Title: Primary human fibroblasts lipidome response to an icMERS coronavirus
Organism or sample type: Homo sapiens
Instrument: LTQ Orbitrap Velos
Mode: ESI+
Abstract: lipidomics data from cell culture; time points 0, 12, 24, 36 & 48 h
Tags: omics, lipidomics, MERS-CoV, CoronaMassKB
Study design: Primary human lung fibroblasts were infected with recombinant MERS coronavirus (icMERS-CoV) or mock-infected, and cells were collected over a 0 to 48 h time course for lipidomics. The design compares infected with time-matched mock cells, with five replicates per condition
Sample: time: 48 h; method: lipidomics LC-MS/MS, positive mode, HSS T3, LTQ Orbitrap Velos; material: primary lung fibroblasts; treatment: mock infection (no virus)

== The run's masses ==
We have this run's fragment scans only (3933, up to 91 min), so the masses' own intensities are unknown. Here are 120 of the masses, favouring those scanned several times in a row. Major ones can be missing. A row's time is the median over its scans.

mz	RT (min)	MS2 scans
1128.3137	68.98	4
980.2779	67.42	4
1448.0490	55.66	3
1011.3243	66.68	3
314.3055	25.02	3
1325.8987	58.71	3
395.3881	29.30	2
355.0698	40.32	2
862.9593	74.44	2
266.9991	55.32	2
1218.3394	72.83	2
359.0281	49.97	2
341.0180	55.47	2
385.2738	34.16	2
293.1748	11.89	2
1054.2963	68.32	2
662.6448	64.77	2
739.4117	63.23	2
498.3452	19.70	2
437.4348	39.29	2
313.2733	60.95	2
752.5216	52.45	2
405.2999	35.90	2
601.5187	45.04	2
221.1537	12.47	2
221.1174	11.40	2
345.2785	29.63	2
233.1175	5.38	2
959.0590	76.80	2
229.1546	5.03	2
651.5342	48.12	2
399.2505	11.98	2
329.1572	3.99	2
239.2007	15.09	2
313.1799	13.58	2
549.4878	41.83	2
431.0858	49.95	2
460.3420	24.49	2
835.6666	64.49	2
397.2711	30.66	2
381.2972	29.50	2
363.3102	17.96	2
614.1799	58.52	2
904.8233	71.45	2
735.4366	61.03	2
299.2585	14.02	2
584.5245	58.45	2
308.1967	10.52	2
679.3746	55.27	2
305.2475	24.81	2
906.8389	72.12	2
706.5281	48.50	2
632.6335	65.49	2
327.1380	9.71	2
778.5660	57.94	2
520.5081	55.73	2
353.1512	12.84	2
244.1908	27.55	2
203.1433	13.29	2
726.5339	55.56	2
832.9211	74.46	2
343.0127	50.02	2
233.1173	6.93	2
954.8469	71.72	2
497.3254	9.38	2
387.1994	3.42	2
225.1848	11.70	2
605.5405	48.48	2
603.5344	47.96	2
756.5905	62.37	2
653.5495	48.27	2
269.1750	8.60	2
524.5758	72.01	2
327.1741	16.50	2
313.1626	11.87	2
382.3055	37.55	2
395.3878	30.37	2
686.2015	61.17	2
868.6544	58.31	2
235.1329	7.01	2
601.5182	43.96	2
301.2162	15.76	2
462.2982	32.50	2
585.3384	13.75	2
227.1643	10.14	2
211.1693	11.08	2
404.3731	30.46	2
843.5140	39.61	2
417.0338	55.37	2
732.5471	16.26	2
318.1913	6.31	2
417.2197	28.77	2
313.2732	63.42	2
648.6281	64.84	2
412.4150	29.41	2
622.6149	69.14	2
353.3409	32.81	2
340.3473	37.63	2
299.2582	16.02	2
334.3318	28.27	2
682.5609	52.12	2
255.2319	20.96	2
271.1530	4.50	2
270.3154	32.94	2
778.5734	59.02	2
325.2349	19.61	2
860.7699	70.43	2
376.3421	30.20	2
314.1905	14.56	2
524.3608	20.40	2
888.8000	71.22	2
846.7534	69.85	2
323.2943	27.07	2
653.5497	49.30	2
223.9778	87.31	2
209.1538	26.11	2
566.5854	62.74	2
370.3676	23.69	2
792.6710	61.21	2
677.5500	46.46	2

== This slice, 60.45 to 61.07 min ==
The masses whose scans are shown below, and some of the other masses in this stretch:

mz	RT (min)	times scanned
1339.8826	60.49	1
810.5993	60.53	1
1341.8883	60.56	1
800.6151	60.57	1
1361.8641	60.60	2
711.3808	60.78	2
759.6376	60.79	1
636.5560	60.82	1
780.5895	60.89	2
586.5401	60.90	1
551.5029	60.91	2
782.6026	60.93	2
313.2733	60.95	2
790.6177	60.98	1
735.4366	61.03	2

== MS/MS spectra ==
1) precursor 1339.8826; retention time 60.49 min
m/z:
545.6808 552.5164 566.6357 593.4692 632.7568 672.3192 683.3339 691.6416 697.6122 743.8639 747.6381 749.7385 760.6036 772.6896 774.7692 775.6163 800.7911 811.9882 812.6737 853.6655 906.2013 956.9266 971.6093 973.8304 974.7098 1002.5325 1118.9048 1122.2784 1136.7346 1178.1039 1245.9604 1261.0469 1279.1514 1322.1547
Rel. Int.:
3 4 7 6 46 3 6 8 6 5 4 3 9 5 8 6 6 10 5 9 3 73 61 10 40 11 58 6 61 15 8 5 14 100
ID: Tentative composition C68H127N2O23+. Another ion of the same compound would help confirm this. Confidence 0.66.
Fragment ions:
- 1136.7346 = C58H106NO20+
- 1002.5325 = C45H82N2O22+•
- 971.6093 = C43H91N2O21+

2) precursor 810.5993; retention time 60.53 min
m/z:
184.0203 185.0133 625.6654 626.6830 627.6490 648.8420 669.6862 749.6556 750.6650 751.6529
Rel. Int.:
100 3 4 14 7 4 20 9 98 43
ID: Tentative composition C46H85NO8P+. Some main peaks are unassigned, so the spectrum may be mixed.

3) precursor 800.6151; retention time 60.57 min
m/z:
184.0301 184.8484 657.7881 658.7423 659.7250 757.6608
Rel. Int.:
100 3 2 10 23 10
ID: Tentative composition C45H87NO8P+. Confidence 0.74. Likely class: Glycerophospholipids.

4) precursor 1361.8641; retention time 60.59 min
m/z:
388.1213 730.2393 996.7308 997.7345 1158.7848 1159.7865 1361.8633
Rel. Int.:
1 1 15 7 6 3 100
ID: Ion C68H126N2NaO23+, likely [M+Na]+ of C68H126N2O23; structure open. Confidence 0.85.
Possible structures for C68H126N2O23 [M+Na]+ (probability):
- Gb4Cer d18:1/24:0, CCCCCCCCCCCCCC=CC(O)C(COC1OC(CO)C(OC2OC(CO)C(OC3OC(CO)C(O)C(OC4OC(CO)C(O)C(O)C4NC(C)=O)C3O)C(O)C2O)C(O)C1O)NC(=O)CCCCCCCCCCCCCCCCCCCCCCC, p=12%
- something else, p=88%
Fragment ions:
- 1361.8633 = precursor
- 1158.7848 = C60H113NNaO18+
- 388.1213 = C14H23NNaO10+

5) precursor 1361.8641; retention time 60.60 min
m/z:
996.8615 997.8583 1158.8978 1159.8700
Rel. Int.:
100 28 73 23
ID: Tentatively CCCCCCCCCCCCCC=CC(O)C(COC1OC(CO)C(OC2OC(CO)C(OC3OC(CO)C(O)C(O)C3NC(C)=O)C(OC3OC(CO)C(O)C(O)C3O)C2O)C(O)C1O)NC(=O)CCCCCCCCCCCCCCCCCCCCCCC or a related isomer (C68H126N2O23, [M+Na]+). A better scan would help confirm this. Confidence 0.51.

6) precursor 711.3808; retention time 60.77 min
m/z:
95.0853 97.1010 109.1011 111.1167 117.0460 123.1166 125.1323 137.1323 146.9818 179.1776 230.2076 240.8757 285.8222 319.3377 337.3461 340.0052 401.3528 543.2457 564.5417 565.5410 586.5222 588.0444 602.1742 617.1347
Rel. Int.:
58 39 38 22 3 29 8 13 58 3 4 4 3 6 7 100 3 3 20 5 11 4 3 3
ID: Small ions: 137.1323 C10H17+, 125.1323 C9H17+, 123.1166 C9H15+, 111.1167 C8H15+, 109.1011 C8H13+, 97.1010 C7H13+, 95.0853 C7H11+.

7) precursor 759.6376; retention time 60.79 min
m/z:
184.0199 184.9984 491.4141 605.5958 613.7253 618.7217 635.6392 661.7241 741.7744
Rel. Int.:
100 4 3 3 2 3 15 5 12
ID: Tentative composition C43H88N2O6P+. A better scan would help confirm this.

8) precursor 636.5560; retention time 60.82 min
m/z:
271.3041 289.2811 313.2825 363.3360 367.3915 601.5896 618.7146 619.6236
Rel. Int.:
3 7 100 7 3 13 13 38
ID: Composition C39H74NO5+; not identified further. A better scan would help confirm this. Some main peaks are unassigned, so the spectrum may be mixed.

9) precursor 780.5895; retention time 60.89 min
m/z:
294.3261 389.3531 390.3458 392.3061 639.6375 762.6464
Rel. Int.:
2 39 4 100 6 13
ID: Tentative composition C45H83NO7P+. Confidence 0.64.

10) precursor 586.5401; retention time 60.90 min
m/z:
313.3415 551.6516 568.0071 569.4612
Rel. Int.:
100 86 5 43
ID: Tentative composition C35H72NO5+. A better scan would help confirm this. Some main peaks are unassigned, so the spectrum may be mixed.

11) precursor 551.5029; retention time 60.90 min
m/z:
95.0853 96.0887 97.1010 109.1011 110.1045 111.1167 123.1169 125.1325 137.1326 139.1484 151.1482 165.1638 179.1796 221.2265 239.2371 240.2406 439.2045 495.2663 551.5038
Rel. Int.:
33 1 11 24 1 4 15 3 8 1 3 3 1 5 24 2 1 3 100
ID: Composition C35H67O4+; not identified further. Confidence 1.00. Likely class: Glycerolipids.
Fragment ions:
- 551.5038 = precursor
- 239.2371 = C16H31O+
- 221.2265 = C16H29+
- 165.1638 = C12H21+
- 151.1482 = C11H19+
- 137.1326 = C10H17+
- 125.1325 = C9H17+
- 123.1169 = C9H15+
- 111.1167 = C8H15+
- 109.1011 = C8H13+
- 97.1010 = C7H13+
- 95.0853 = C7H11+

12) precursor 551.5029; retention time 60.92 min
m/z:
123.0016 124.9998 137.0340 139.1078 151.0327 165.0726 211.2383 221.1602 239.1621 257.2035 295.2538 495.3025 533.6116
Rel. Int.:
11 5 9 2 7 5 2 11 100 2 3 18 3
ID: Composition C35H67O4+; not identified further. A better scan would help confirm this.

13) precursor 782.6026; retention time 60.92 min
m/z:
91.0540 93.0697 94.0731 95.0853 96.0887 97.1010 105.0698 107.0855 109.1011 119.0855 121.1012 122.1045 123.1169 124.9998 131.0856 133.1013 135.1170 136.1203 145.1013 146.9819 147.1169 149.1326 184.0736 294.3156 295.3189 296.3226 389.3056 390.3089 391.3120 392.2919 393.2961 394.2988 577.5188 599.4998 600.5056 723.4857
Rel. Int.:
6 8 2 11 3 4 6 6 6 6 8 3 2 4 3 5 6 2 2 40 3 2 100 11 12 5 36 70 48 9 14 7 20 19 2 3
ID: Tentative composition C45H85NO7P+. Another ion of the same compound would help confirm this. Confidence 0.56.
Fragment ions:
- 577.5188 = C37H69O4+
- 392.2919 = C20H43NO4P+
- 389.3056 = C25H41O3+
- 294.3156 = C20H40N+
- 184.0736 = C5H15NO4P+
- 135.1170 = C10H15+
- 133.1013 = C10H13+
- 121.1012 = C9H13+
- 119.0855 = C9H11+
- 109.1011 = C8H13+
- 107.0855 = C8H11+
- 105.0698 = C8H9+
- 97.1010 = C7H13+
- 95.0853 = C7H11+
- 93.0697 = C7H9+
- 91.0540 = C7H7+

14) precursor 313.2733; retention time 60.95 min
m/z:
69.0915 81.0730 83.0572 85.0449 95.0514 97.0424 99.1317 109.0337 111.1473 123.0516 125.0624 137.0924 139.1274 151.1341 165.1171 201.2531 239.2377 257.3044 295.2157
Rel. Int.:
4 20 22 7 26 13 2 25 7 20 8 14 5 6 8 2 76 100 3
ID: Tentative composition C19H37O3+. Some main peaks are unassigned, so the spectrum may be mixed.

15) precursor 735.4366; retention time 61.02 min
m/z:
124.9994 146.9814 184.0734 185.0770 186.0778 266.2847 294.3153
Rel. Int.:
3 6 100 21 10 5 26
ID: Ranked ion formulas (unconfirmed): C46H59N2O6+, score 0.08.

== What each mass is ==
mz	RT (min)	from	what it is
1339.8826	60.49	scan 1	tentatively C68H127N2O23+
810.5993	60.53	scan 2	tentatively C46H85NO8P+ (the spectrum may be mixed)
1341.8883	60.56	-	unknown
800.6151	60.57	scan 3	tentatively C45H87NO8P+
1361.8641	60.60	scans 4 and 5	tentatively CCCCCCCCCCCCCC=CC(O)C(COC1OC(CO)C(OC2OC(CO)C(OC3OC(CO)C(O)C(O)C3NC(C)=O)C(OC3OC(CO)C(O)C(O)C3O)C2O)C(O)C1O)NC(=O)CCCCCCCCCCCCCCCCCCCCCCC or an isomer, C68H126N2O23 [M+Na]+
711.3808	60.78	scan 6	unknown
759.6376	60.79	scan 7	tentatively C43H88N2O6P+
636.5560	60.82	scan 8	probably C39H74NO5+ (the spectrum may be mixed)
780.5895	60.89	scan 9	tentatively C45H83NO7P+
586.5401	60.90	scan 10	tentatively C35H72NO5+ (the spectrum may be mixed)
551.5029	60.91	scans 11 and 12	C35H67O4+
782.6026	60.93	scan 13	tentatively C45H85NO7P+
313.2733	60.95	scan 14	tentatively C19H37O3+ (the spectrum may be mixed)
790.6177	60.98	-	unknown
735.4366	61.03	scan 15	unknown